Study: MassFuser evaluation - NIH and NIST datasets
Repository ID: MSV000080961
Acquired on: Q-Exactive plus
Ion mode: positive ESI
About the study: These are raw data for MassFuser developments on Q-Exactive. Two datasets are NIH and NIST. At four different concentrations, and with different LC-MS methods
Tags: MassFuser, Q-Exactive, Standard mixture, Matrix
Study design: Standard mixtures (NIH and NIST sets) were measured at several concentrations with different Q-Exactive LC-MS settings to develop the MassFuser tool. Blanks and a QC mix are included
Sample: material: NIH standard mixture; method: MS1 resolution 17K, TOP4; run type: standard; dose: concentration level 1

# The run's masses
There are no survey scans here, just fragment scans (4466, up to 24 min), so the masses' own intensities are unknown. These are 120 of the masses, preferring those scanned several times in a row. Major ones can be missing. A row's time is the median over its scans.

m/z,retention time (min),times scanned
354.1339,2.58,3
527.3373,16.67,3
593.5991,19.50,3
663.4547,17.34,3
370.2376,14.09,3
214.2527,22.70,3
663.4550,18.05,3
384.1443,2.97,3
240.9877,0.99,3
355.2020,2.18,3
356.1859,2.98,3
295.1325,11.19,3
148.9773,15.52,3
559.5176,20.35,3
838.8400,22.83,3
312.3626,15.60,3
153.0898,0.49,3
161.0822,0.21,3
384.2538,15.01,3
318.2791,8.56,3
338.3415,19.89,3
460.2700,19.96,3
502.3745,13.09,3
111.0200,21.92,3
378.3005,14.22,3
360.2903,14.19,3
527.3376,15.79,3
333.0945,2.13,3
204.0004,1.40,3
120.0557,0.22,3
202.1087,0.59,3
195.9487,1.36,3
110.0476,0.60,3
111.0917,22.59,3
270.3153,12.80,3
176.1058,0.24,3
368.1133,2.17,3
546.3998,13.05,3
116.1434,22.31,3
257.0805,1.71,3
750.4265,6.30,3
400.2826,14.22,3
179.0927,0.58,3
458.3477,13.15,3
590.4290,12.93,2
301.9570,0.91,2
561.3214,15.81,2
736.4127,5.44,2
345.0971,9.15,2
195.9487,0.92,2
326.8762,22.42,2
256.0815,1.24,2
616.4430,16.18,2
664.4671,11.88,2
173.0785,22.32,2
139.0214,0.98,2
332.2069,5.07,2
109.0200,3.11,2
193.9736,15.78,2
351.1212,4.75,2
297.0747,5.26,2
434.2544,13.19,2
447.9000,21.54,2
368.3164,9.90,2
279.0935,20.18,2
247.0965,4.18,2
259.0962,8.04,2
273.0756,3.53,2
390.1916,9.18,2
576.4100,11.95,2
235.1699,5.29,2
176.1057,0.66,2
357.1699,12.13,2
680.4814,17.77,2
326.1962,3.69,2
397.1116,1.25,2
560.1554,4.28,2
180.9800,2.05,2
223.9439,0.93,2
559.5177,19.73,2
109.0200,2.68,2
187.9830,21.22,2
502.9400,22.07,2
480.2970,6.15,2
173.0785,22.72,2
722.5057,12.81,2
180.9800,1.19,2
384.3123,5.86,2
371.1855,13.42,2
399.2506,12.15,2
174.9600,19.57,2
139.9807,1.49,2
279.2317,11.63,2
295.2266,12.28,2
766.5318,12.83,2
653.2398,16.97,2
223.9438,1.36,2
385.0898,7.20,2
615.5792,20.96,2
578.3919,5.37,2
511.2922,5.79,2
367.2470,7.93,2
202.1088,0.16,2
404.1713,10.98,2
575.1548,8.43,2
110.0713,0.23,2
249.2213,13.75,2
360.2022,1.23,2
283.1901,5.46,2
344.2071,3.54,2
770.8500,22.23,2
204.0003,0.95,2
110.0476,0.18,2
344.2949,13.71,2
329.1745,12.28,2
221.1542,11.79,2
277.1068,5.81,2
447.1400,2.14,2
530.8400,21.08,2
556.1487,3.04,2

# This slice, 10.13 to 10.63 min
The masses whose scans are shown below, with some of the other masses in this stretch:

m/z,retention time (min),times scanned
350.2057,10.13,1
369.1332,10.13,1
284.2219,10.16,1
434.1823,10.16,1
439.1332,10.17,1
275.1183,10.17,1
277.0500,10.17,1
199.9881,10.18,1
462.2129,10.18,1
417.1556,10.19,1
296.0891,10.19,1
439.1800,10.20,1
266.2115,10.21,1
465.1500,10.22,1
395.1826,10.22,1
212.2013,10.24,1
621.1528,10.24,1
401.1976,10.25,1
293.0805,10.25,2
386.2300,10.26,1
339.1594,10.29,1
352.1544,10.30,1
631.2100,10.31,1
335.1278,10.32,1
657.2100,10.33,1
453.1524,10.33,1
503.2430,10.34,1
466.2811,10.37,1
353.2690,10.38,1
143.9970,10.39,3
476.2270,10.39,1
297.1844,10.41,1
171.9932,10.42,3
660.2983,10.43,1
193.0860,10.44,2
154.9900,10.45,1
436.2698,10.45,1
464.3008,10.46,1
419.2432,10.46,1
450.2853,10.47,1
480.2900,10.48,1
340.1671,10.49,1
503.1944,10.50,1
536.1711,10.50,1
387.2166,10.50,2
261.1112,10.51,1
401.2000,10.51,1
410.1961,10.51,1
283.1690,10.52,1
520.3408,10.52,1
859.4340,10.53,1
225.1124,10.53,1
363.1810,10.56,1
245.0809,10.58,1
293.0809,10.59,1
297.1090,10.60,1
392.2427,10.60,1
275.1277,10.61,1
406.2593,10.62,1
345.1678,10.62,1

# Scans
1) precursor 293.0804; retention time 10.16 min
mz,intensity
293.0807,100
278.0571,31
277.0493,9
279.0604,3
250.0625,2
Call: karanjin, C18H12O4, [M+H]+, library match (level 2). SMILES c1(-c2oc3c(ccc4occc43)c(=O)c2OC)ccccc1.
Peak assignments:
  277.0493: C17H9O4+ (CH4 lost)
  278.0571: C17H10O4+•
  293.0807: precursor

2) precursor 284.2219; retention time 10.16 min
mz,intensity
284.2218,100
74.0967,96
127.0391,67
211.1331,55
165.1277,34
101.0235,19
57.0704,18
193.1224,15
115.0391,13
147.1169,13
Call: The ion is C16H30NO3+. Estimated probability 0.99.
Peak assignments:
  57.0704: C4H9+
  74.0967: C4H12N+
  101.0235: C4H5O3+ (C12H25N lost)
  115.0391: C5H7O3+ (C11H23N lost)
  127.0391: C6H7O3+ (C10H23N lost)
  147.1169: C11H15+
  165.1277: C11H17O+ (C5H13NO2 lost)
  211.1331: C12H19O3+ (C4H11N lost)
  284.2218: precursor

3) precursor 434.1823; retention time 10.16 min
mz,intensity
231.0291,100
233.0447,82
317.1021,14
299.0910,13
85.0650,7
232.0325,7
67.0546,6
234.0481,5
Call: C22H28NO8+; most likely C22H24O8 as [M+NH4]+. No structure assigned. Estimated probability 0.99.
Peak assignments:
  67.0546: C5H7+
  85.0650: C5H9O+
  231.0291: C12H7O5+
  233.0447: C12H9O5+
  299.0910: C17H15O5+ (C5H13NO3 lost)
  317.1021: C17H17O6+ (C5H11NO2 lost)

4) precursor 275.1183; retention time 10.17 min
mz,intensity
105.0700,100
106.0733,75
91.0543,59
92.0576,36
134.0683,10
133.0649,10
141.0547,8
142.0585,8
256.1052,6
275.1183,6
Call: Fragments with one fitting formula: 105.0700 C8H9+, 91.0543 C7H7+.

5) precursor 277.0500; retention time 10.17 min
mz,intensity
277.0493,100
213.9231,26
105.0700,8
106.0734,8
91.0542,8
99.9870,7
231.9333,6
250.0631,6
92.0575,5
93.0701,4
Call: Reads as inorganic or metal-containing ion. This scan alone may not settle the call. Estimated probability 0.78.

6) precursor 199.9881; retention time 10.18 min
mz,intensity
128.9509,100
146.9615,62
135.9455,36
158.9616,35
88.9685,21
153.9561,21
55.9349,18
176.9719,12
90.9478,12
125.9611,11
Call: Reads as inorganic or metal-containing ion. Estimated probability 0.80.

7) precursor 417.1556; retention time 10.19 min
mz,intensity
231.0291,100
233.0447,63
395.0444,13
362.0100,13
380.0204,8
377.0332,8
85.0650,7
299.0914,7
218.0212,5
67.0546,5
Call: Appears at about the same time as scan 3, and the two masses fit one molecule, C22H24O8, as [M+NH4]+ there and [M+H]+ here. That would make the ion C22H25O8+.
Ranked candidates for C22H24O8 [M+H]+:
  0.05 CC=C(C)C(=O)OC(C)(C)C(O)COc1c2occc2c(OC)c2ccc(=O)oc12 (in silico)
  0.05 7H-Furo[3,2-g][1]benzopyran, 2-butenoic acid deriv., CC=C(C)C(=O)OC(COc1c2ccoc2c(OC)c2oc(=O)ccc12)C(C)(C)O
  0.04 CC=C(C)C(=O)OC(COc1c2occc2c(OC)c2ccc(=O)oc12)C(C)(C)O
  0.86 none of these
Peak assignments:
  67.0546: C5H7+
  85.0650: C5H9O+
  231.0291: C12H7O5+ (C10H18O3 lost)
  233.0447: C12H9O5+ (C10H16O3 lost)
  299.0914: C17H15O5+ (C5H10O3 lost)

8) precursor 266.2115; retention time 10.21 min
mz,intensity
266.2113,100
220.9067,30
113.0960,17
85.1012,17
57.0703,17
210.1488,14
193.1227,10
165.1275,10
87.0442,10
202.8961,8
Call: Ion formula probably C16H28NO2+. Estimated probability 0.60.
Peak assignments:
  57.0703: C4H9+
  85.1012: C6H13+ (C10H15NO2 lost)
  87.0442: C4H7O2+ (C12H21N lost)
  113.0960: C7H13O+ (C9H15NO lost)
  165.1275: C11H17O+ (C5H11NO lost)
  193.1227: C12H17O2+ (C4H11N lost)
  210.1488: C12H20NO2+ (C4H8 lost)
  266.2113: precursor

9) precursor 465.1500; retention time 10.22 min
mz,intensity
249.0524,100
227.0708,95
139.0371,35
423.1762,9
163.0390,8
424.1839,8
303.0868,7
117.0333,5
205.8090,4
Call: C24H26NaO8+; most likely C24H26O8 as [M+Na]+. No structure assigned. Estimated probability 0.85. Likely class: Coumarins and derivatives.
Peak assignments:
  117.0333: C8H5O+
  139.0371: C5H8NaO3+
  163.0390: C9H7O3+
  227.0708: C14H11O3+
  249.0524: C14H10NaO3+
  303.0868: C16H15O6+ (C8H11NaO2 lost)

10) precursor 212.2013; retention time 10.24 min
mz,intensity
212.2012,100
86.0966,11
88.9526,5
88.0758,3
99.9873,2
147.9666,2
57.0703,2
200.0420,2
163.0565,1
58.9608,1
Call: C13H26NO+; most likely C13H25NO as [M+H]+. No structure assigned.

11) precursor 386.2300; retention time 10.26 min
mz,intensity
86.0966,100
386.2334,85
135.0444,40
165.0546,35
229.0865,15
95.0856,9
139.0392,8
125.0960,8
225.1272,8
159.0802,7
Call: Ion formula probably C23H32NO4+. Estimated probability 0.59.
Peak assignments:
  86.0966: C5H12N+
  95.0856: C7H11+
  125.0960: C8H13O+
  135.0444: C8H7O2+
  139.0392: C7H7O3+
  159.0802: C11H11O+
  165.0546: C9H9O3+
  225.1272: C16H17O+ (C7H15NO3 lost)
  229.0865: C14H13O3+ (C9H19NO lost)
  386.2334: precursor

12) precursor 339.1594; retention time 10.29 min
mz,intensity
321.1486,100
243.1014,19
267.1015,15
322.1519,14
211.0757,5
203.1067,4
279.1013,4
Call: The ion is C21H23O4+. Estimated probability 1.00.
Peak assignments:
  203.1067: C13H15O2+ (C8H8O2 lost)
  211.0757: C14H11O2+ (C7H12O2 lost)
  243.1014: C15H15O3+ (C6H8O lost)
  267.1015: C17H15O3+ (C4H8O lost)
  279.1013: C18H15O3+ (C3H8O lost)
  321.1486: C21H21O3+ (H2O lost)

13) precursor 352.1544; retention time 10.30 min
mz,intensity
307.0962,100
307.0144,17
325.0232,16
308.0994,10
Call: Ion formula probably C21H22NO4+. Estimated probability 0.72.
Peak assignments:
  307.0962: C19H15O4+ (C2H7N lost)

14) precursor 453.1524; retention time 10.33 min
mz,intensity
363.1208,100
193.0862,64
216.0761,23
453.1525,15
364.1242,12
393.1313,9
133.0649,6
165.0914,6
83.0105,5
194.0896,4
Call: C23H26NaO8+; most likely C23H26O8 as [M+Na]+. No structure assigned. Estimated probability 0.96.
Ranked candidates for C23H26O8 [M+Na]+:
  0.09 C=CCc1cc(OC)c(OC(CO)C(OC(C)=O)c2ccc3c(c2)OCO3)c(OC)c1 (in silico)
  0.04 C=CCc1cc(OC)c(OC(C)C(OC(C)=O)c2cc(O)c3c(c2)OCO3)c(OC)c1 (in silico)
  0.03 C=CCc1cc(OC)c(OC(C)C(OC(C)=O)c2cc3c(cc2O)OCO3)c(OC)c1 (in silico)
  0.84 none of these
Peak assignments:
  83.0105: C2H4NaO2+
  133.0649: C9H9O+
  165.0914: C10H13O2+
  193.0862: C11H13O3+
  216.0761: C11H13NaO3+•
  363.1208: C20H20NaO5+ (C3H6O3 lost)
  393.1313: C21H22NaO6+ (C2H4O2 lost)
  453.1525: precursor

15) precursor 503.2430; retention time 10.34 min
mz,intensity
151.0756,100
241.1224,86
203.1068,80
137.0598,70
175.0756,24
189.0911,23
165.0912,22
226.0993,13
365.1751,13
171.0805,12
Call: Ion formula probably C31H35O6+. Estimated probability 0.59.
Peak assignments:
  137.0598: C8H9O2+
  151.0756: C9H11O2+
  165.0912: C10H13O2+
  171.0805: C12H11O+
  175.0756: C11H11O2+
  189.0911: C12H13O2+
  203.1068: C13H15O2+
  226.0993: C15H14O2+•
  241.1224: C16H17O2+
  365.1751: C23H25O4+ (C8H10O2 lost)

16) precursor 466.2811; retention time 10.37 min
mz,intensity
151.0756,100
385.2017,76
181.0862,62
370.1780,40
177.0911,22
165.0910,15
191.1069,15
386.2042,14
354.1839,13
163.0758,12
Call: [M+NH4]+ of C25H36O7; best candidate, uncertain: COCC(Cc1ccc(OC)c(OC)c1)C(COC)Cc1cc(OC)c(OC)c(OC)c1. Estimated probability 0.66.
Ranked candidates for C25H36O7 [M+NH4]+:
  0.66 COCC(Cc1ccc(OC)c(OC)c1)C(COC)Cc1cc(OC)c(OC)c(OC)c1
  0.34 none of these
Peak assignments:
  151.0756: C9H11O2+
  163.0758: C10H11O2+
  165.0910: C10H13O2+
  177.0911: C11H13O2+
  181.0862: C10H13O3+
  191.1069: C12H15O2+
  354.1839: C22H26O4+•
  370.1780: C22H26O5+•
  385.2017: C23H29O5+

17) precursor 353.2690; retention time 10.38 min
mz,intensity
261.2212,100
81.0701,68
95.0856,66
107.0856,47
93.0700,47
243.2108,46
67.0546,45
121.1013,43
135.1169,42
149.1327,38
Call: Tentatively the lipid MG 18:3 (C21H36O4, [M+H]+). Estimated probability 0.57.
Peak assignments:
  67.0546: C5H7+
  81.0701: C6H9+
  93.0700: C7H9+
  95.0856: C7H11+
  107.0856: C8H11+
  121.1013: C9H13+
  135.1169: C10H15+
  149.1327: C11H17+
  243.2108: C18H27+
  261.2212: C18H29O+ (C3H8O3 lost)

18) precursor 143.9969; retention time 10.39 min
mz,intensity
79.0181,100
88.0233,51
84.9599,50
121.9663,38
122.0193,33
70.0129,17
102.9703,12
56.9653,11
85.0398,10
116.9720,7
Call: Fragments with one fitting formula: 79.0181 C5H3O+.

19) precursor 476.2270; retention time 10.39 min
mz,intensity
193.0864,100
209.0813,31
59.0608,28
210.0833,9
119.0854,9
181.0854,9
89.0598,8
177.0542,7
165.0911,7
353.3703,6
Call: Fragments with one fitting formula: 119.0854 C9H11+, 89.0598 C4H9O2+, 59.0608 C2H7N2+.

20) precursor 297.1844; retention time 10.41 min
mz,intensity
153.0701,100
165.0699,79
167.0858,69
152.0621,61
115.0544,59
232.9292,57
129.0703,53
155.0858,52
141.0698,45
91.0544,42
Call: Ion formula probably C20H25O2+. Estimated probability 0.54.
Peak assignments:
  91.0544: C7H7+
  115.0544: C9H7+ (C11H18O2 lost)
  129.0703: C10H9+ (C10H16O2 lost)
  141.0698: C11H9+ (C9H16O2 lost)
  152.0621: C12H8+•
  153.0701: C12H9+ (C8H16O2 lost)
  155.0858: C12H11+ (C8H14O2 lost)
  165.0699: C13H9+ (C7H16O2 lost)
  167.0858: C13H11+ (C7H14O2 lost)

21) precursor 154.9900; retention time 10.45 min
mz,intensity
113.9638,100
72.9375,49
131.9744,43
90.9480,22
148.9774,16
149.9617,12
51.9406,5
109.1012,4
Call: Reads as inorganic or metal-containing ion. Estimated probability 0.80.

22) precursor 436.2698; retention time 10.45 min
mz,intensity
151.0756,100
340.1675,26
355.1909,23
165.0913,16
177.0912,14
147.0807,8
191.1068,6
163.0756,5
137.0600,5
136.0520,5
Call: C24H34O6, seen as [M+NH4]+. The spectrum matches 4-[(2R,3R)-3-[(3,4-dimethoxyphenyl)methyl]-4-methoxy-2-(methoxymethyl)butyl]-1,2-dimethoxybenzene, COCC(Cc1ccc(OC)c(OC)c1)C(COC)Cc1ccc(OC)c(OC)c1 (MSI level 2). Isomers are not excluded.
Peak assignments:
  137.0600: C8H9O2+ (piece *c1ccc(OC)c(OC)c1)
  147.0807: C10H11O+
  151.0756: C9H11O2+ (piece *Cc1ccc(OC)c(OC)c1)
  163.0756: C10H11O2+
  165.0913: C10H13O2+
  177.0912: C11H13O2+
  191.1068: C12H15O2+
  340.1675: C21H24O4+•
  355.1909: C22H27O4+

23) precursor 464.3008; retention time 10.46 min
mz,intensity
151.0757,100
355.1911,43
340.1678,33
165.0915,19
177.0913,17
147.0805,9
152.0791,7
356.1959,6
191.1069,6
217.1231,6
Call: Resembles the [M+NH4]+ spectrum of 4-[(2R,3R)-3-[(3,4-dimethoxyphenyl)methyl]-4-methoxy-2-(methoxymethyl)butyl]-1,2-dimethoxybenzene (COCC(Cc1ccc(OC)c(OC)c1)C(COC)Cc1ccc(OC)c(OC)c1, m/z 436.2694); the precursor differs by +C2H4. (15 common, 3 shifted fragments) Likely C26H38O6, observed as [M+NH4]+. Treat the relationship as a lead only.
Peak assignments:
  147.0805: C10H11O+
  151.0757: C9H11O2+
  165.0915: C10H13O2+
  177.0913: C11H13O2+
  191.1069: C12H15O2+
  217.1231: C14H17O2+

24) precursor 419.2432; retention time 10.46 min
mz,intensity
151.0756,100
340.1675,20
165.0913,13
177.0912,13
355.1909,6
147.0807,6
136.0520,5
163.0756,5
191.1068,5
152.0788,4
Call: [M+H]+, C24H34O6, COCC(Cc1ccc(OC)c(OC)c1)C(COC)Cc1ccc(OC)c(OC)c1, 4-[(2R,3R)-3-[(3,4-dimethoxyphenyl)methyl]-4-methoxy-2-(methoxymethyl)butyl]-1,2-dimethoxybenzene [level 2].
Peak assignments:
  147.0807: C10H11O+
  151.0756: C9H11O2+ (piece *Cc1ccc(OC)c(OC)c1)
  163.0756: C10H11O2+
  165.0913: C10H13O2+
  177.0912: C11H13O2+
  191.1068: C12H15O2+
  340.1675: C21H24O4+•
  355.1909: C22H27O4+

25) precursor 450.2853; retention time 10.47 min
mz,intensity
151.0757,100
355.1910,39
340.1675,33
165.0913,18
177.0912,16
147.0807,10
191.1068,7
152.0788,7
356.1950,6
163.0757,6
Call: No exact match. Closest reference: 4-[(2R,3R)-3-[(3,4-dimethoxyphenyl)methyl]-4-methoxy-2-(methoxymethyl)butyl]-1,2-dimethoxybenzene, COCC(Cc1ccc(OC)c(OC)c1)C(COC)Cc1ccc(OC)c(OC)c1 ([M+NH4]+ 436.2694), shifted by +14.0157 (+CH2). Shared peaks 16, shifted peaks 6. Ion C25H40NO6+, neutral C25H36O6. Reads as one more CH2 (methylated form or homolog). The link is tentative.
Peak assignments:
  147.0807: C10H11O+
  151.0757: C9H11O2+
  163.0757: C10H11O2+
  165.0913: C10H13O2+
  177.0912: C11H13O2+
  191.1068: C12H15O2+
  355.1910: C22H27O4+

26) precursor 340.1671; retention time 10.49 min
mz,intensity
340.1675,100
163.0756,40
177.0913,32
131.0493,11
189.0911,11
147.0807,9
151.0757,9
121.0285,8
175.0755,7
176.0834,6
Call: Tentative formulas, best first: C19H22N3O3+, score 0.12.

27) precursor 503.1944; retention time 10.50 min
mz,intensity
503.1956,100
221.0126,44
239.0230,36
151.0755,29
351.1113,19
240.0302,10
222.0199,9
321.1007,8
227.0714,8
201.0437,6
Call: Tentative formulas, best first: C23H35O10S+, score 0.33.

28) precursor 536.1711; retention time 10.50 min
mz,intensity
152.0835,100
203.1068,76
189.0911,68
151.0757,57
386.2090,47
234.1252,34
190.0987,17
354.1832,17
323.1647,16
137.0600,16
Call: Tentative formulas, best first: C27H31NNaO7S+, score 0.21.

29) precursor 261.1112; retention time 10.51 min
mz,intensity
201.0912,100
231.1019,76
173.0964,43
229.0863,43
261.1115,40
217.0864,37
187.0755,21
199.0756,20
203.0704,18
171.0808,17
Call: The ion is C15H17O4+. Estimated probability 1.00.
Ranked candidates:
  0.15 Antrocamphin O, C=C(C)C#Cc1c(C)c(OC)c2c(c1OC)OCO2 as [M+H]+
  0.04 COCOc1cc2c(c(OC)c1C=O)C=CC(C)(C)O2 as [M+H-H2O]+
  0.03 Benzocamphorin B, C=C(C)C#Cc1c(C)c(OC)c(OC)c2c1OCO2 as [M+H]+
  0.03 COCOc1cc(OC)c2c(c1C=O)OC(C)(C)C=C2 as [M+H-H2O]+
  0.75 none of these
Peak assignments:
  171.0808: C12H11O+ (C3H6O3 lost)
  173.0964: C12H13O+ (C3H4O3 lost)
  187.0755: C12H11O2+ (C3H6O2 lost)
  199.0756: C13H11O2+ (C2H6O2 lost)
  201.0912: C13H13O2+ (C2H4O2 lost)
  203.0704: C12H11O3+ (C3H6O lost)
  217.0864: C13H13O3+ (C2H4O lost)
  229.0863: C14H13O3+ (CH4O lost)
  231.1019: C14H15O3+ (CH2O lost)
  261.1115: precursor

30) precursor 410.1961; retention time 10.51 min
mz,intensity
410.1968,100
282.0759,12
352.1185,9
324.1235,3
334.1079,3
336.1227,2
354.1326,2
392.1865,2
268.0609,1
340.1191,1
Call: C24H28NO5+; most likely C24H27NO5 as [M+H]+. No structure assigned. Estimated probability 0.98. Likely class: Quinolines and derivatives.
Peak assignments:
  268.0609: C15H10NO4+ (C9H18O lost)
  282.0759: C16H12NO4+ (C8H16O lost)
  324.1235: C19H18NO4+ (C5H10O lost)
  336.1227: C20H18NO4+ (C4H10O lost)
  340.1191: C19H18NO5+ (C5H10 lost)
  352.1185: C20H18NO5+ (C4H10 lost)
  354.1326: C20H20NO5+ (C4H8 lost)
  392.1865: C24H26NO4+ (H2O lost)
  410.1968: precursor

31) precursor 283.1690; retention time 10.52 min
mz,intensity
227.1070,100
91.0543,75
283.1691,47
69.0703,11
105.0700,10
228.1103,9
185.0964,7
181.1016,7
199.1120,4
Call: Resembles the [M+H]+ spectrum of 3-methoxy-5-(2-phenylethyl)-2-prenylphenol (COc1cc(CCc2ccccc2)cc(O)c1CC=C(C)C, m/z 297.1849); the precursor differs by -CH2. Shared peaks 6, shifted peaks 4. So [M+H]+ of C19H22O2. Suggests one CH2 fewer (demethylated form or lower homolog). The scaffold is a hypothesis.
Peak assignments:
  91.0543: C7H7+ (C12H16O2 lost)
  105.0700: C8H9+ (C11H14O2 lost)
  181.1016: C14H13+ (C5H10O2 lost)
  199.1120: C14H15O+ (C5H8O lost)
  227.1070: C15H15O2+ (C4H8 lost)
  283.1691: precursor

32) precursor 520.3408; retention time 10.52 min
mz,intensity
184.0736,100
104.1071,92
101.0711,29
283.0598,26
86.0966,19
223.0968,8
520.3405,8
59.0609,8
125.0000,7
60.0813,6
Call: [M+H]+ of LPC 18:2, C26H50NO7P (rule-based lipid annotation). Double-bond position and branching are not determined.
Peak assignments:
  60.0813: C3H10N+
  86.0966: C5H12N+
  104.1071: C5H14NO+
  125.0000: C2H6O4P+
  184.0736: C5H15NO4P+
  223.0968: C12H15O4+
  520.3405: precursor

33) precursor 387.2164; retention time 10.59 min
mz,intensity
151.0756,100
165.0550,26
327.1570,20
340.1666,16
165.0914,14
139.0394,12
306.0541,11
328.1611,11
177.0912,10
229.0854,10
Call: C23H31O5+; most likely C23H30O5 as [M+H]+. No structure assigned. Estimated probability 0.77.
Peak assignments:
  139.0394: C7H7O3+
  151.0756: C9H11O2+
  165.0550: C9H9O3+
  165.0914: C10H13O2+
  177.0912: C11H13O2+
  229.0854: C14H13O3+ (C9H18O2 lost)
  340.1666: C21H24O4+•

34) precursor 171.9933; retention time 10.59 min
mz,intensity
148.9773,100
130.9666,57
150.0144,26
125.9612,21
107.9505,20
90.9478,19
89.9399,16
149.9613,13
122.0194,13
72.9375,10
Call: Reads as inorganic or metal-containing ion. Estimated probability 0.80.

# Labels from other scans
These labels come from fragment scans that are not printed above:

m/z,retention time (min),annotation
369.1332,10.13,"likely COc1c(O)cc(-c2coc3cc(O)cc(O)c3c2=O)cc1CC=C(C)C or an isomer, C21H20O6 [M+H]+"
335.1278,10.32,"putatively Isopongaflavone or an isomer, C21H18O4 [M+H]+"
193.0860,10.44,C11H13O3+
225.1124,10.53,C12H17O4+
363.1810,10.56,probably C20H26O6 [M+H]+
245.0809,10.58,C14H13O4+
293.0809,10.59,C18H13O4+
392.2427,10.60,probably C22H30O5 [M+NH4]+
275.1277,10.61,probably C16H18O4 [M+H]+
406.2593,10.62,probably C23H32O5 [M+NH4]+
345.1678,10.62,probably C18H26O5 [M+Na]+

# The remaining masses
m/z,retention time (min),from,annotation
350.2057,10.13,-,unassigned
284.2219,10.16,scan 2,C16H30NO3+
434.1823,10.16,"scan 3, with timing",probably [M+NH4]+ of the molecule that gives 417.1556 (C22H24O8)
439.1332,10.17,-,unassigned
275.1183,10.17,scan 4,unassigned
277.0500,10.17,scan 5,probably an inorganic or metal-containing ion
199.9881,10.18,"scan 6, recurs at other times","probably an inorganic or metal-containing ion (perhaps background, or a peak's tail)"
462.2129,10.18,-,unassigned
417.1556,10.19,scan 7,probably C22H24O8 [M+H]+
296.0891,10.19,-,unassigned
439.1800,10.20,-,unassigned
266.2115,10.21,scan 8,tentatively C16H28NO2+
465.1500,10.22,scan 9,probably C24H26O8 [M+Na]+
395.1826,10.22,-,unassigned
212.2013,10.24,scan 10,probably C13H25NO [M+H]+
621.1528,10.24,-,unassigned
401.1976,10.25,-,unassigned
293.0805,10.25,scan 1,"putatively karanjin, C18H12O4 [M+H]+"
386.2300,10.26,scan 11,tentatively C23H32NO4+
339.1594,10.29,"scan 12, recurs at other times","C21H23O4+ (perhaps background, or a peak's tail)"
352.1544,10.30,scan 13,tentatively C21H22NO4+
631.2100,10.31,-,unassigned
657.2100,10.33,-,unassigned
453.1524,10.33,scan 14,probably C23H26O8 [M+Na]+
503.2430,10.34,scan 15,tentatively C31H35O6+
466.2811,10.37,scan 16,"tentatively COCC(Cc1ccc(OC)c(OC)c1)C(COC)Cc1cc(OC)c(OC)c(OC)c1, C25H36O7 [M+NH4]+"
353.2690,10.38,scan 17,"tentatively MG 18:3, C21H36O4 [M+H]+"
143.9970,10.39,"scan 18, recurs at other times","unassigned (perhaps background, or a peak's tail)"
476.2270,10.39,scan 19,unassigned
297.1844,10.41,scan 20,tentatively C20H25O2+
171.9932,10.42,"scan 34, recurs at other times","probably an inorganic or metal-containing ion (perhaps background, or a peak's tail)"
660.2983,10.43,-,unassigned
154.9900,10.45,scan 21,probably an inorganic or metal-containing ion
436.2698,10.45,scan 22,"putatively 4-[(2R,3R)-3-[(3,4-dimethoxyphenyl)methyl]-4-methoxy-2-(methoxymethyl)butyl]-1,2-dimethoxybenzene, C24H34O6 [M+NH4]+"
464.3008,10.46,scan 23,probably C26H38O6 [M+NH4]+
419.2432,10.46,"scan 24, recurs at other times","putatively 4-[(2R,3R)-3-[(3,4-dimethoxyphenyl)methyl]-4-methoxy-2-(methoxymethyl)butyl]-1,2-dimethoxybenzene, C24H34O6 [M+H]+ (perhaps background, or a peak's tail)"
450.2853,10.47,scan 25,probably C25H36O6 [M+NH4]+
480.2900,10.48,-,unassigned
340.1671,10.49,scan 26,unassigned
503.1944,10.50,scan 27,unassigned
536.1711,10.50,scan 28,unassigned
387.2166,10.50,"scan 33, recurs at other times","probably C23H30O5 [M+H]+ (perhaps background, or a peak's tail)"
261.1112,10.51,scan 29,C15H17O4+
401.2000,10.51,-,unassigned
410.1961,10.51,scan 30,probably C24H27NO5 [M+H]+
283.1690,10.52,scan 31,probably C19H22O2 [M+H]+
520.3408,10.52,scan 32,"LPC 18:2, C26H50NO7P [M+H]+"
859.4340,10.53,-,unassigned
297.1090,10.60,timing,probably [M+Na]+ of the molecule that gives 275.1277 (C16H18O4)

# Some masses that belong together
- At 10.19 min, 2 masses probably come from one molecule, C22H24O8: 417.1556 [M+H]+ and 434.1823 [M+NH4]+.
- At 10.61 min, 2 masses probably come from one molecule, C16H18O4: 275.1277 [M+H]+ and 297.1090 [M+Na]+.